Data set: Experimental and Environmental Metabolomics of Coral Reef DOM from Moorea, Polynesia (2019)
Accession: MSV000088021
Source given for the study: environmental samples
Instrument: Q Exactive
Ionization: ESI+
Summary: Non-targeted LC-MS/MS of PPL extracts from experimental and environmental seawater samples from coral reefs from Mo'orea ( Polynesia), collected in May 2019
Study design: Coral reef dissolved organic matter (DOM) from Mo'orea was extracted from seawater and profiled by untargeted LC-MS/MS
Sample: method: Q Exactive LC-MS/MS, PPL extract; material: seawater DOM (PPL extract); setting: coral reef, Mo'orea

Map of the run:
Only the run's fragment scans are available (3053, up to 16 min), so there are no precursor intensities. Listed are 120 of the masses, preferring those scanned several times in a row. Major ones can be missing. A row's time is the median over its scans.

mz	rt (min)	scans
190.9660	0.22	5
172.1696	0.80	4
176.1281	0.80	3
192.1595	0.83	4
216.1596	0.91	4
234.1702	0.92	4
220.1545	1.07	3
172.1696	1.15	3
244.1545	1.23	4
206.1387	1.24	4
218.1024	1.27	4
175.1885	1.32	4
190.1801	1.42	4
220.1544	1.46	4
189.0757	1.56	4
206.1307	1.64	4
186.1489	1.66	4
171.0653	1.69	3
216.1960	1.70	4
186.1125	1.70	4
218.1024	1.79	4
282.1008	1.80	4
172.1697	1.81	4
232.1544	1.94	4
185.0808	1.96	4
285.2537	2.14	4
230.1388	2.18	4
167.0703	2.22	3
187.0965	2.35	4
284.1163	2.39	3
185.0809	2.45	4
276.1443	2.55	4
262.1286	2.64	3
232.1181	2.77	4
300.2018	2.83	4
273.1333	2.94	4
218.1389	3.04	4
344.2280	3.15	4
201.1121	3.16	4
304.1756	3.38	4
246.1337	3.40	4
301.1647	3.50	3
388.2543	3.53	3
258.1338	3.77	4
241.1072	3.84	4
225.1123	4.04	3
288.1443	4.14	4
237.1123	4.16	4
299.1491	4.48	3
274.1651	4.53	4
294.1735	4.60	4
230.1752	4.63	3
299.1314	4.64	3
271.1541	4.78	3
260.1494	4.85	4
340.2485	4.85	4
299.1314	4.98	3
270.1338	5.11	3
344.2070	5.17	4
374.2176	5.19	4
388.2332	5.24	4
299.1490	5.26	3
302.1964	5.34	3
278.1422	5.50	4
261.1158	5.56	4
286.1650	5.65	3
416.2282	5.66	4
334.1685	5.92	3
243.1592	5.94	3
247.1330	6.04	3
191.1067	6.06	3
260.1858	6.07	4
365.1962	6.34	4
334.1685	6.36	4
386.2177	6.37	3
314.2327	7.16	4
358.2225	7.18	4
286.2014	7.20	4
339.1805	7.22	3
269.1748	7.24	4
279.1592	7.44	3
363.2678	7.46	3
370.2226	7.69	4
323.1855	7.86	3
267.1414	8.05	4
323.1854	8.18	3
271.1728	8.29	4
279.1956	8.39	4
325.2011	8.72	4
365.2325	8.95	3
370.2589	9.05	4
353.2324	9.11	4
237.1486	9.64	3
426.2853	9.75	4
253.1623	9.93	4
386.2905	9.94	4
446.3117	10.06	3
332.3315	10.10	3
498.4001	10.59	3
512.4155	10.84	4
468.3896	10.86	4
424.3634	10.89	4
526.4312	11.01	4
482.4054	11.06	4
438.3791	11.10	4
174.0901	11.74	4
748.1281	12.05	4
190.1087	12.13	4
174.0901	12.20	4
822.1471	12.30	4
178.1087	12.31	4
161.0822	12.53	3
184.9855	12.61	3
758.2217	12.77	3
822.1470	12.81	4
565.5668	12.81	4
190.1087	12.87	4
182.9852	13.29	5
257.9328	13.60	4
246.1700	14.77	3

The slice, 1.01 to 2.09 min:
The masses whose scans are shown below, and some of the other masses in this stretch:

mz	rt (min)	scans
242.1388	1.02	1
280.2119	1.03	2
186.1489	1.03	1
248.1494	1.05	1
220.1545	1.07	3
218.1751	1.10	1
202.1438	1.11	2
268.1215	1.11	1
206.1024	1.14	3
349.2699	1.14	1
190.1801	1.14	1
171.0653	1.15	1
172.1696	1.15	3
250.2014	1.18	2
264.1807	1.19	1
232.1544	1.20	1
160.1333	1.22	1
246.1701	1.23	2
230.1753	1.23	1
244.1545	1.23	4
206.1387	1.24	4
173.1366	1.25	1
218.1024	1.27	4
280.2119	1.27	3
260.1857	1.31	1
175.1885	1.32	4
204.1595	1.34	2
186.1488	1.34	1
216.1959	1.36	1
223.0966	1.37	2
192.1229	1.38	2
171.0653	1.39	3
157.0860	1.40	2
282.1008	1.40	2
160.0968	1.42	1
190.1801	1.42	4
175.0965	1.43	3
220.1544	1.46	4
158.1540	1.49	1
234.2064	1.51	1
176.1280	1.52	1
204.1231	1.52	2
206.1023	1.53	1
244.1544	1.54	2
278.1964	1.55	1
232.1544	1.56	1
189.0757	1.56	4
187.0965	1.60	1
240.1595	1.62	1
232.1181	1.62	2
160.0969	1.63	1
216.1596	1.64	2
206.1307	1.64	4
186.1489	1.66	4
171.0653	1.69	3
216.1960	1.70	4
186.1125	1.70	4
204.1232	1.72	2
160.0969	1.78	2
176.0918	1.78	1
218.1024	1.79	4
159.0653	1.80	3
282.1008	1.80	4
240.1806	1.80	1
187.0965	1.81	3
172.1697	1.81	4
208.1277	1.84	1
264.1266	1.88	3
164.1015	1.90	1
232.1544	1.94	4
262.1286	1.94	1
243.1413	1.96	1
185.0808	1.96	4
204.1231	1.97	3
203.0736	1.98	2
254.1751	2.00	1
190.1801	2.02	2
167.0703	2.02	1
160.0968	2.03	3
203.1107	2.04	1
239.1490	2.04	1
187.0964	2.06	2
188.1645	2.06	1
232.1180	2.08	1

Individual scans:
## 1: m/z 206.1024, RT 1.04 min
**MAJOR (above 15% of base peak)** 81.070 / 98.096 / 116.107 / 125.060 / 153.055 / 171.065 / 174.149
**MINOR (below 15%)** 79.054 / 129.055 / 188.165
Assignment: Composition C8H16NO5+; not identified further. (p = 1.00).
Peak formulas, by exact mass: 79.054 C6H7+; 81.070 C6H9+; 125.060 C7H9O2+; 129.055 C6H9O3+ loss of C2H7NO2; 153.055 C8H9O3+ loss of 2 H2O + NH3; 171.065 C8H11O4+ loss of H2O + NH3

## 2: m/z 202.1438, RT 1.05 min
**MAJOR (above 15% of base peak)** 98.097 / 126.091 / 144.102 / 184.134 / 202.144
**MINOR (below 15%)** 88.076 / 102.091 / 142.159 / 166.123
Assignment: Composition C10H20NO3+; not identified further. (p = 1.00).
Peak formulas, by exact mass: 98.097 C6H12N+; 126.091 C7H12NO+ loss of C3H8O2; 144.102 C7H14NO2+ loss of C3H6O; 166.123 C10H16NO+ loss of 2 H2O; 184.134 C10H18NO2+ loss of H2O; 202.144 C10H20NO3+ (precursor)

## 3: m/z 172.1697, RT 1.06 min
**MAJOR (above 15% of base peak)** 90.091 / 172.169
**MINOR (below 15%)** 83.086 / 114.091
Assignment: Likely formula C10H21NO ([M+H]+, ion C10H22NO+). (p = 0.94).
Peak formulas, by exact mass: 83.086 C6H11+ loss of C4H11NO; 90.091 C4H12NO+ loss of C6H10; 172.169 C10H22NO+ (precursor)

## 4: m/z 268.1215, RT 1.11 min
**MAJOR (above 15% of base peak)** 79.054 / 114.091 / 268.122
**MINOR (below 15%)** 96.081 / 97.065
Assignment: Formula only (level 4): C10H21NO5S, [M+H]+.
Peak formulas, by exact mass: 79.054 C6H7+; 96.081 C6H10N+; 97.065 C6H9O+; 114.091 C6H12NO+; 268.122 C10H22NO5S+ (precursor)

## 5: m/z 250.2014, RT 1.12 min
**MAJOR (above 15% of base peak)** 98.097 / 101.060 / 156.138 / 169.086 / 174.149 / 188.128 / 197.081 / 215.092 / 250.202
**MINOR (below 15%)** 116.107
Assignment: Likely formula C12H27NO4 ([M+H]+, ion C12H28NO4+). (p = 0.90).
Peak formulas, by exact mass: 98.097 C6H12N+; 101.060 C5H9O2+; 116.107 C6H14NO+; 156.138 C9H18NO+; 174.149 C9H20NO2+ loss of C3H8O2; 188.128 C9H18NO3+; 250.202 C12H28NO4+ (precursor)

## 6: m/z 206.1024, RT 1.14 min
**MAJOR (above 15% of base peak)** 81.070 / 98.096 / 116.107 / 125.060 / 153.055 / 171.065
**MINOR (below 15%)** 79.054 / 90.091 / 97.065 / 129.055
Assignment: Composition C8H16NO5+; not identified further. (p = 1.00).
Peak formulas, by exact mass: 79.054 C6H7+; 81.070 C6H9+; 97.065 C6H9O+; 125.060 C7H9O2+; 129.055 C6H9O3+ loss of C2H7NO2; 153.055 C8H9O3+ loss of 2 H2O + NH3; 171.065 C8H11O4+ loss of H2O + NH3

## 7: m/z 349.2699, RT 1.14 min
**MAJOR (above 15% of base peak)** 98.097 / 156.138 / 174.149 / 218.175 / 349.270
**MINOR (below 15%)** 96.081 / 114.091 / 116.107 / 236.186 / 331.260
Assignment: Likely formula C17H36N2O5 ([M+H]+, ion C17H37N2O5+). (p = 0.83).
Peak formulas, by exact mass: 96.081 C6H10N+; 98.097 C6H12N+; 114.091 C6H12NO+; 116.107 C6H14NO+; 156.138 C9H18NO+; 174.149 C9H20NO2+; 218.175 C11H24NO3+; 236.186 C11H26NO4+; 331.260 C17H35N2O4+ loss of H2O; 349.270 C17H37N2O5+ (precursor)

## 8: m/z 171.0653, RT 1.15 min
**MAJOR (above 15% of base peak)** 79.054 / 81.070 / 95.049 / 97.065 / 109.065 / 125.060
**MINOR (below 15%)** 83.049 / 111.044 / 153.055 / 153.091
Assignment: Composition C8H11O4+; not identified further. (p = 1.00).
Peak formulas, by exact mass: 79.054 C6H7+ loss of C2H4O4; 81.070 C6H9+ loss of C2H2O4; 83.049 C5H7O+ loss of C3H4O3; 95.049 C6H7O+ loss of C2H4O3; 97.065 C6H9O+ loss of C2H2O3; 109.065 C7H9O+ loss of CH2O3; 111.044 C6H7O2+ loss of C2H4O2; 125.060 C7H9O2+ loss of CH2O2; 153.055 C8H9O3+ loss of H2O

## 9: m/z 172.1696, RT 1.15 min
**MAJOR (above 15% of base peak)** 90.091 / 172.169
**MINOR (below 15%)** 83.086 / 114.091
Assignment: Likely formula C10H21NO ([M+H]+, ion C10H22NO+). (p = 0.94).
Peak formulas, by exact mass: 83.086 C6H11+ loss of C4H11NO; 90.091 C4H12NO+ loss of C6H10; 172.169 C10H22NO+ (precursor)

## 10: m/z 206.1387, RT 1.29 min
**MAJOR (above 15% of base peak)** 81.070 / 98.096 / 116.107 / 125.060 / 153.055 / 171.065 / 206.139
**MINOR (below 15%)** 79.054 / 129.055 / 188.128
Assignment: Composition C9H20NO4+; not identified further. (p = 0.97).
Peak formulas, by exact mass: 79.054 C6H7+; 81.070 C6H9+; 98.096 C6H12N+; 116.107 C6H14NO+ loss of C3H6O3; 125.060 C7H9O2+; 129.055 C6H9O3+; 188.128 C9H18NO3+ loss of H2O; 206.139 C9H20NO4+ (precursor)

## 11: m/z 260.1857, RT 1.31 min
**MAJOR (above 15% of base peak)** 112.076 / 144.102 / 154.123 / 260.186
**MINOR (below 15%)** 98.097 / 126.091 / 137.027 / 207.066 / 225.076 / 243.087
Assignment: Composition C13H26NO4+; not identified further. A better scan would help confirm this. (p = 0.94).
Peak formulas, by exact mass: 154.123 C9H16NO+; 260.186 C13H26NO4+ (precursor)

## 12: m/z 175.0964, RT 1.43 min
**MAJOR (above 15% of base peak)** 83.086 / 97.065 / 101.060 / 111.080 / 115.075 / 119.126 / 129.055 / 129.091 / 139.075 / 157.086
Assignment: Composition C8H15O4+; not identified further. (p = 1.00).
Peak formulas, by exact mass: 83.086 C6H11+ loss of C2H4O4; 97.065 C6H9O+ loss of C2H6O3; 101.060 C5H9O2+ loss of C3H6O2; 111.080 C7H11O+ loss of CH2O2 + H2O; 115.075 C6H11O2+ loss of C2H4O2; 129.055 C6H9O3+ loss of C2H6O; 129.091 C7H13O2+ loss of CH2O2; 139.075 C8H11O2+ loss of 2 H2O; 157.086 C8H13O3+ loss of H2O

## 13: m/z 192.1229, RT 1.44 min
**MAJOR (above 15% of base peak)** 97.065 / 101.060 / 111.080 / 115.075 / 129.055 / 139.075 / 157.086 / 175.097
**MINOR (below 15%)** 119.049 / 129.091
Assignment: Likely formula C8H14O4 ([M+NH4]+, ion C8H18NO4+). (p = 0.96).
Peak formulas, by exact mass: 97.065 C6H9O+; 101.060 C5H9O2+ loss of C3H9NO2; 111.080 C7H11O+; 115.075 C6H11O2+ loss of C2H7NO2; 129.055 C6H9O3+; 129.091 C7H13O2+ loss of CH5NO2; 139.075 C8H11O2+ loss of 2 H2O + NH3; 157.086 C8H13O3+ loss of H2O + NH3; 175.097 C8H15O4+ loss of NH3

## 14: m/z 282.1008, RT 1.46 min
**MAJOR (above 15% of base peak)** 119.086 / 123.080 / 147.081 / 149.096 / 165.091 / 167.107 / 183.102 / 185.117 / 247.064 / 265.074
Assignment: Likely formula C10H16O6S ([M+NH4]+, ion C10H20NO6S+). (p = 0.85).
Peak formulas, by exact mass: 119.086 C9H11+; 147.081 C10H11O+; 183.102 C10H15O3+; 185.117 C10H17O3+ loss of H3NO3S; 247.064 C10H15O5S+ loss of H2O + NH3; 265.074 C10H17O6S+ loss of NH3

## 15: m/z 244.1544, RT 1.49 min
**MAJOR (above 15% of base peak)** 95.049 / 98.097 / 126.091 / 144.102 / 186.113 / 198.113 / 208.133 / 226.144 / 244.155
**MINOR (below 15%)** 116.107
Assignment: Composition C12H22NO4+; not identified further. (p = 1.00).
Peak formulas, by exact mass: 95.049 C6H7O+; 98.097 C6H12N+; 116.107 C6H14NO+; 126.091 C7H12NO+; 144.102 C7H14NO2+; 186.113 C9H16NO3+ loss of C3H6O; 198.113 C10H16NO3+ loss of C2H6O; 208.133 C12H18NO2+ loss of 2 H2O; 226.144 C12H20NO3+ loss of H2O; 244.155 C12H22NO4+ (precursor)

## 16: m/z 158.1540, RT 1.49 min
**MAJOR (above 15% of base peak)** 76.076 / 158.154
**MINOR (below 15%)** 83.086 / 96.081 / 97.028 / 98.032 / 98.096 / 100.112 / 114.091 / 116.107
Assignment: Likely formula C9H19NO ([M+H]+, ion C9H20NO+). (p = 0.86).
Peak formulas, by exact mass: 76.076 C3H10NO+ loss of C6H10; 83.086 C6H11+ loss of C3H9NO; 96.081 C6H10N+; 98.096 C6H12N+ loss of C3H8O; 100.112 C6H14N+ loss of C3H6O; 114.091 C6H12NO+ loss of C3H8; 116.107 C6H14NO+ loss of C3H6; 158.154 C9H20NO+ (precursor)

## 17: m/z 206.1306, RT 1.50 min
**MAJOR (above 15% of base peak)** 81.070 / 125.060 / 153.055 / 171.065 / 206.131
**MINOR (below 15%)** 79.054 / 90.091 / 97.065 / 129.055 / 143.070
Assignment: Small ions: 97.065 C6H9O+, 90.091 C4H12NO+, 81.070 C6H9+, 79.054 C6H7+. No confident formula. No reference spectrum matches.

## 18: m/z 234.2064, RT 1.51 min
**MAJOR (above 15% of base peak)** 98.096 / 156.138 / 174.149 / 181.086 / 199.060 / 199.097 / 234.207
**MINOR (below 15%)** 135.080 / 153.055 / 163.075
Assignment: Likely formula C12H27NO3 ([M+H]+, ion C12H28NO3+). (p = 0.86).
Peak formulas, by exact mass: 98.096 C6H12N+; 156.138 C9H18NO+; 174.149 C9H20NO2+ loss of C3H8O; 234.207 C12H28NO3+ (precursor)

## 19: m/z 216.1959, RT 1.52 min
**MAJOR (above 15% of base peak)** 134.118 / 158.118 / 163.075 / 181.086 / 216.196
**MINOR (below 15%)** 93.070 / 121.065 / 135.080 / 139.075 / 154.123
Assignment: Likely formula C12H25NO2 ([M+H]+, ion C12H26NO2+). (p = 0.89).
Peak formulas, by exact mass: 93.070 C7H9+; 134.118 C6H16NO2+ loss of C6H10; 154.123 C9H16NO+; 158.118 C8H16NO2+ loss of C4H10; 216.196 C12H26NO2+ (precursor)

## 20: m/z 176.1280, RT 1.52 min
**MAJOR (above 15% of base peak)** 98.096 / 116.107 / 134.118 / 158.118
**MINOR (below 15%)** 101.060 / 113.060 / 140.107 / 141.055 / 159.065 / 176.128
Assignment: Likely formula C8H17NO3 ([M+H]+, ion C8H18NO3+). (p = 0.99).
Peak formulas, by exact mass: 98.096 C6H12N+ loss of C2H6O3; 101.060 C5H9O2+ loss of C3H9NO; 113.060 C6H9O2+; 116.107 C6H14NO+ loss of C2H4O2; 134.118 C6H16NO2+ loss of C2H2O; 140.107 C8H14NO+ loss of 2 H2O; 158.118 C8H16NO2+ loss of H2O; 176.128 C8H18NO3+ (precursor)
Chance of each structure for C8H17NO3 [M+H]+: N,N-bis(2-hydroxypropyl)acetamide, CC(=O)N(CC(C)O)CC(C)O: 0.12; not listed: 0.88

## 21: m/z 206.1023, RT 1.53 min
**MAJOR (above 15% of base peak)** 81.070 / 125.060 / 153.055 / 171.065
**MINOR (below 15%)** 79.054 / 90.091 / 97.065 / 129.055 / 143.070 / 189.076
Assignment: Likely formula C8H12O5 ([M+NH4]+, ion C8H16NO5+). (p = 0.99).
Peak formulas, by exact mass: 79.054 C6H7+; 81.070 C6H9+; 97.065 C6H9O+; 125.060 C7H9O2+; 129.055 C6H9O3+ loss of C2H7NO2; 143.070 C7H11O3+ loss of CH5NO2; 153.055 C8H9O3+ loss of 2 H2O + NH3; 171.065 C8H11O4+ loss of H2O + NH3; 189.076 C8H13O5+ loss of NH3

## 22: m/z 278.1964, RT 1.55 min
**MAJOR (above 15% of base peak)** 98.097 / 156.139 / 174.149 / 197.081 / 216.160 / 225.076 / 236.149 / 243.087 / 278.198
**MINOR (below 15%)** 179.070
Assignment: Likely formula C13H27NO5 ([M+H]+, ion C13H28NO5+). (p = 0.84).
Peak formulas, by exact mass: 98.097 C6H12N+; 156.139 C9H18NO+; 174.149 C9H20NO2+; 216.160 C11H22NO3+ loss of C2H6O2; 236.149 C10H22NO5+ loss of C3H6; 278.198 C13H28NO5+ (precursor)

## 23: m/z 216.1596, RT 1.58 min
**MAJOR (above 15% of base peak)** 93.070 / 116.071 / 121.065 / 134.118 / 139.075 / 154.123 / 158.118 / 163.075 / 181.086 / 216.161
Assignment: Composition C11H22NO3+; not identified further. (p = 0.91).
Peak formulas, by exact mass: 93.070 C7H9+; 116.071 C5H10NO2+; 121.065 C8H9O+; 134.118 C6H16NO2+ loss of C5H6O; 139.075 C8H11O2+; 154.123 C9H16NO+ loss of C2H6O2; 158.118 C8H16NO2+ loss of C3H6O; 216.161 C11H22NO3+ (precursor)

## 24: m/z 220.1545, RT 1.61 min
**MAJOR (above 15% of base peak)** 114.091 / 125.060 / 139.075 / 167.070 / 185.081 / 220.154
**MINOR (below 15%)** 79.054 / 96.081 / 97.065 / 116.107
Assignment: Likely formula C10H21NO4 ([M+H]+, ion C10H22NO4+). (p = 0.98).
Peak formulas, by exact mass: 79.054 C6H7+; 96.081 C6H10N+; 97.065 C6H9O+; 114.091 C6H12NO+; 116.107 C6H14NO+; 125.060 C7H9O2+; 139.075 C8H11O2+; 220.154 C10H22NO4+ (precursor)
Chance of each structure for C10H21NO4 [M+H]+: NCCCCCC(=O)OCCOCCO (in silico): 0.10; not listed: 0.90

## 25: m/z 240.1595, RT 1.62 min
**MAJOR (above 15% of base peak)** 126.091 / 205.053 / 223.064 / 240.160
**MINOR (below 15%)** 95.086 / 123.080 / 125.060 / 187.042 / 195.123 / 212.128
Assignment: Ion formula probably C13H22NO3+.

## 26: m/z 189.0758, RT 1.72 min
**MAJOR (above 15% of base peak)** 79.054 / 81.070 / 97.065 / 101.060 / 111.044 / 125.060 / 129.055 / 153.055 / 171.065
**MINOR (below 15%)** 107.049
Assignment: Likely formula C8H12O5 ([M+H]+, ion C8H13O5+). (p = 0.72).
Peak formulas, by exact mass: 79.054 C6H7+; 81.070 C6H9+; 97.065 C6H9O+ loss of C2H4O4; 101.060 C5H9O2+ loss of C3H4O3; 107.049 C7H7O+; 111.044 C6H7O2+ loss of C2H6O3; 125.060 C7H9O2+ loss of CH2O2 + H2O; 129.055 C6H9O3+ loss of C2H4O2; 153.055 C8H9O3+ loss of 2 H2O; 171.065 C8H11O4+ loss of H2O

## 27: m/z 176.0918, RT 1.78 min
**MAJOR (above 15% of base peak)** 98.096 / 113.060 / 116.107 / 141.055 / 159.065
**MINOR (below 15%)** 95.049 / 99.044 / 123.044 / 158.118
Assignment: Composition C7H14NO4+; not identified further. (p = 1.00).
Peak formulas, by exact mass: 95.049 C6H7O+; 99.044 C5H7O2+ loss of C2H7NO2; 113.060 C6H9O2+ loss of CH5NO2; 123.044 C7H7O2+ loss of 2 H2O + NH3; 141.055 C7H9O3+ loss of H2O + NH3; 159.065 C7H11O4+ loss of NH3

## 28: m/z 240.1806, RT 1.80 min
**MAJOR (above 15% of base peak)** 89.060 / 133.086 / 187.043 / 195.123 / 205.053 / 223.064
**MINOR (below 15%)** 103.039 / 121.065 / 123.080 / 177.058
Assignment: Likely formula C10H22O5 ([M+NH4]+, ion C10H26NO5+). Some main peaks are unassigned, so the spectrum may be mixed.

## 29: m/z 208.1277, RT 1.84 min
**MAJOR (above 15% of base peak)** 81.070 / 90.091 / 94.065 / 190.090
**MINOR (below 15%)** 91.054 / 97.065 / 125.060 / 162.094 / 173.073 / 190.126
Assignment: Small ions: 90.091 C4H12NO+. No confident formula. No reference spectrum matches.

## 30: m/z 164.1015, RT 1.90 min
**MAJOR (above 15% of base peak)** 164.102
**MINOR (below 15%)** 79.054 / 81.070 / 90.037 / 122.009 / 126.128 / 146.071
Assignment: No confident formula. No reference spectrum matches.

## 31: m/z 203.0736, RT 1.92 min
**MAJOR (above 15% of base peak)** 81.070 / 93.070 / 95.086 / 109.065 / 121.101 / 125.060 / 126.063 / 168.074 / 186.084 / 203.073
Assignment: Composition C9H15O3S+; not identified further. This ion alone may not settle the call. (p = 0.93).
Peak formulas, by exact mass: 81.070 C6H9+; 93.070 C7H9+; 95.086 C7H11+; 109.065 C7H9O+ loss of C2H6O2S; 125.060 C7H9O2+ loss of C2H6OS; 203.073 C9H15O3S+ (precursor)

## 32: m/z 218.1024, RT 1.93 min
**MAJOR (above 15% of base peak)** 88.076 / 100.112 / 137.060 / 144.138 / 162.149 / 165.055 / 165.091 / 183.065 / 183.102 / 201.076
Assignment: Composition C9H16NO5+; not identified further.

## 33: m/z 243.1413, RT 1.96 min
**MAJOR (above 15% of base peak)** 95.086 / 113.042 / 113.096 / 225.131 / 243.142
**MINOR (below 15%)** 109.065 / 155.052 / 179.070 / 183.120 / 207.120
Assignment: Ion formula probably C13H23O2S+. (p = 0.83).
Peak formulas, by exact mass: 95.086 C7H11+; 109.065 C7H9O+; 113.042 C6H9S+; 113.096 C7H13O+; 155.052 C8H11OS+ loss of C5H12O; 183.120 C11H19S+ loss of C2H4O2; 207.120 C13H19S+ loss of 2 H2O; 225.131 C13H21OS+ loss of H2O; 243.142 C13H23O2S+ (precursor)

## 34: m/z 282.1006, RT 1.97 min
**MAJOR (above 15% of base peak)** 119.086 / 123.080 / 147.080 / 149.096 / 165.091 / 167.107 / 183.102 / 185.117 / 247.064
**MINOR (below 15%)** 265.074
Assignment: Likely formula C10H16O6S ([M+NH4]+, ion C10H20NO6S+). (p = 0.85).
Peak formulas, by exact mass: 119.086 C9H11+; 147.080 C10H11O+; 183.102 C10H15O3+; 185.117 C10H17O3+ loss of H3NO3S; 247.064 C10H15O5S+ loss of H2O + NH3; 265.074 C10H17O6S+ loss of NH3

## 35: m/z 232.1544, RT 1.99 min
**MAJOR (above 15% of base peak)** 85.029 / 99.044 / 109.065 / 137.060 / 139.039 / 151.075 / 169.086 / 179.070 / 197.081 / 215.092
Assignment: Likely formula C11H18O4 ([M+NH4]+, ion C11H22NO4+). (p = 0.91).
Peak formulas, by exact mass: 85.029 C4H5O2+; 99.044 C5H7O2+; 109.065 C7H9O+; 137.060 C8H9O2+; 151.075 C9H11O2+; 169.086 C9H13O3+

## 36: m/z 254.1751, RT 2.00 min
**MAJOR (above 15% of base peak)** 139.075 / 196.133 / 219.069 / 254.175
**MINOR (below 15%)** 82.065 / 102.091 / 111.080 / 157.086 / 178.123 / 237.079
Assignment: Likely formula C14H23NO3 ([M+H]+, ion C14H24NO3+). (p = 0.80).
Peak formulas, by exact mass: 82.065 C5H8N+; 102.091 C5H12NO+; 111.080 C7H11O+; 139.075 C8H11O2+; 157.086 C8H13O3+ loss of C6H11N; 178.123 C11H16NO+ loss of C3H8O2; 196.133 C11H18NO2+ loss of C3H6O; 254.175 C14H24NO3+ (precursor)

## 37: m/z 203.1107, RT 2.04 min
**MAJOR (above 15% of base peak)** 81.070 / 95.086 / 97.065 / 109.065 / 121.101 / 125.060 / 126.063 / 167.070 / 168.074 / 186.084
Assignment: Likely formula C9H12O4 ([M+NH4]+, ion C9H16NO4+). What was isolated is the M+1 isotope of that ion. (p = 0.91)

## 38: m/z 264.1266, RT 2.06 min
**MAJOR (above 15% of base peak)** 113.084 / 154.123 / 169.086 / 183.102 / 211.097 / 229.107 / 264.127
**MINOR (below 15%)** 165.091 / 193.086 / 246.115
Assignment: Composition C11H22NO4S+; not identified further. (p = 0.93). Likely class: Fatty Acyls. A better scan would help confirm this.
Peak formulas, by exact mass: 154.123 C9H16NO+; 165.091 C10H13O2+; 169.086 C9H13O3+; 183.102 C10H15O3+; 246.115 C11H20NO3S+ loss of H2O; 264.127 C11H22NO4S+ (precursor)

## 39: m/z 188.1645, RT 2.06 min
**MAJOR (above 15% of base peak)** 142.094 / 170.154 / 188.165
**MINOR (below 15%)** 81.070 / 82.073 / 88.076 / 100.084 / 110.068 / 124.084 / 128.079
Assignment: Likely formula C10H21NO2 ([M+H]+, ion C10H22NO2+). (p = 0.82).
Peak formulas, by exact mass: 81.070 C6H9+; 88.076 C4H10NO+; 170.154 C10H20NO+ loss of H2O; 188.165 C10H22NO2+ (precursor)
Chance of each structure for C10H21NO2 [M+H]+: 6-(butylamino)hexanoic acid, CCCCNCCCCCC(=O)O: 0.16; not listed: 0.84

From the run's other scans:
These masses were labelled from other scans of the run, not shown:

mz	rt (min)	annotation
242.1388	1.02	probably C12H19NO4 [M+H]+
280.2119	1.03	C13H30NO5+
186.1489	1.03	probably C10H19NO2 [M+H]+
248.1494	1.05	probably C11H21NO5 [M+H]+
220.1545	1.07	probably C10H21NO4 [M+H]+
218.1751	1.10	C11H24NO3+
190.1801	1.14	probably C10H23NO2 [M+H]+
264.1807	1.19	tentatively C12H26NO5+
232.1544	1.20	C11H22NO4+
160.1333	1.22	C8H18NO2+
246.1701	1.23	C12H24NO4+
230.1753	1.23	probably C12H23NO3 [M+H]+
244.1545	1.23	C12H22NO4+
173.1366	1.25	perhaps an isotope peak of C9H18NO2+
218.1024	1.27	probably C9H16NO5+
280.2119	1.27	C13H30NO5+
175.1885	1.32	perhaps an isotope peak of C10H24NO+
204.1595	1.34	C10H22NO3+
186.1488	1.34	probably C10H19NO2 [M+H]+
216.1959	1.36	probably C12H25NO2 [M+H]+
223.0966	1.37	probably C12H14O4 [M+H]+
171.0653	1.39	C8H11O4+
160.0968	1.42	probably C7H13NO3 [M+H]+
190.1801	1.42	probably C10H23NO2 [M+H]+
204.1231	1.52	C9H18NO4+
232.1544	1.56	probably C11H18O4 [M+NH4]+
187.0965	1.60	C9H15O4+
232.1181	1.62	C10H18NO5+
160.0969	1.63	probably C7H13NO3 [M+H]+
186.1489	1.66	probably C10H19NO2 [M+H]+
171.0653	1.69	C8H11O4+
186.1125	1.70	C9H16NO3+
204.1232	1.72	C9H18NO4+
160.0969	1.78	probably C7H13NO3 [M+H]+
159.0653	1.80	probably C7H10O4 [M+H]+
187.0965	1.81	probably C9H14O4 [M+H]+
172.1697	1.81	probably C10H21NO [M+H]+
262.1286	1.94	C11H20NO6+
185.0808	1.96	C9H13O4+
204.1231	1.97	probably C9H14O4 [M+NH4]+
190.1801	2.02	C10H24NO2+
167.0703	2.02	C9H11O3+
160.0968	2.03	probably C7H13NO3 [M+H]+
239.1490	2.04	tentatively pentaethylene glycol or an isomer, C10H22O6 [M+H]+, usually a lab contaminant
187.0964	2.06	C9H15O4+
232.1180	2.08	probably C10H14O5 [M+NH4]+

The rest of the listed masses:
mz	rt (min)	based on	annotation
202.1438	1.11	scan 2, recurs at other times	C10H20NO3+ (perhaps background, or a peak's tail)
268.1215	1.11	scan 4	probably C10H21NO5S [M+H]+
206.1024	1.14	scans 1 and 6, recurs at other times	C8H16NO5+ (perhaps background, or a peak's tail)
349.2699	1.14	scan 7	probably C17H36N2O5 [M+H]+
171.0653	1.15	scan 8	C8H11O4+
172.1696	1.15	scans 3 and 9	probably C10H21NO [M+H]+
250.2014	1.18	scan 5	probably C12H27NO4 [M+H]+
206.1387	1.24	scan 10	C9H20NO4+
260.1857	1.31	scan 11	probably C13H26NO4+
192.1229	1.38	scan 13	probably C8H14O4 [M+NH4]+
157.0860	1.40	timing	probably [M+H-H2O]+ of the molecule that gives 192.1229 (C8H14O4)
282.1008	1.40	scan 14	probably C10H16O6S [M+NH4]+
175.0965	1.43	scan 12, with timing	probably [M+H]+ of the molecule that gives 192.1229 (C8H14O4)
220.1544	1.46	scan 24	probably C10H21NO4 [M+H]+
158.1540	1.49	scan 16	probably C9H19NO [M+H]+
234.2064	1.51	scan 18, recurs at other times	probably C12H27NO3 [M+H]+ (perhaps background, or a peak's tail)
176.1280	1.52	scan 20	probably C8H17NO3 [M+H]+
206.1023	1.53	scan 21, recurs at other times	probably C8H12O5 [M+NH4]+ (perhaps background, or a peak's tail)
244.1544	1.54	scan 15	C12H22NO4+
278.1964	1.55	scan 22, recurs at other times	probably C13H27NO5 [M+H]+ (perhaps background, or a peak's tail)
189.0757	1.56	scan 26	probably C8H12O5 [M+H]+
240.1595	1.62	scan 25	tentatively C13H22NO3+
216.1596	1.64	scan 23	C11H22NO3+
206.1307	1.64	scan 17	unassigned
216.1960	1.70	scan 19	probably C12H25NO2 [M+H]+
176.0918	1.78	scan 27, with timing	probably [M+NH4]+ of the molecule that gives 159.0653 (C7H10O4)
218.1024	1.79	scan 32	probably C9H16NO5+
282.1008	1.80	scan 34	probably C10H16O6S [M+NH4]+
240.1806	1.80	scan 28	probably C10H22O5 [M+NH4]+ (the spectrum may be mixed)
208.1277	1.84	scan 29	unassigned
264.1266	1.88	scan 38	probably C11H22NO4S+
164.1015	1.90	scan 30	unassigned
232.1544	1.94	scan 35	probably C11H18O4 [M+NH4]+
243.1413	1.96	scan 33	tentatively C13H23O2S+
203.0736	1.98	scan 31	probably C9H15O3S+
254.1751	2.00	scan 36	probably C14H23NO3 [M+H]+
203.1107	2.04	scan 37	perhaps an isotope peak of C9H16NO4+
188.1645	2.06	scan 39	probably C10H21NO2 [M+H]+

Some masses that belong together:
- At 1.38 min, 3 masses probably come from one molecule, C8H14O4: 192.1229 [M+NH4]+, 175.0965 [M+H]+ and 157.0860 [M+H-H2O]+.
- At 1.80 min, 2 masses probably come from one molecule, C7H10O4: 159.0653 [M+H]+ and 176.0918 [M+NH4]+.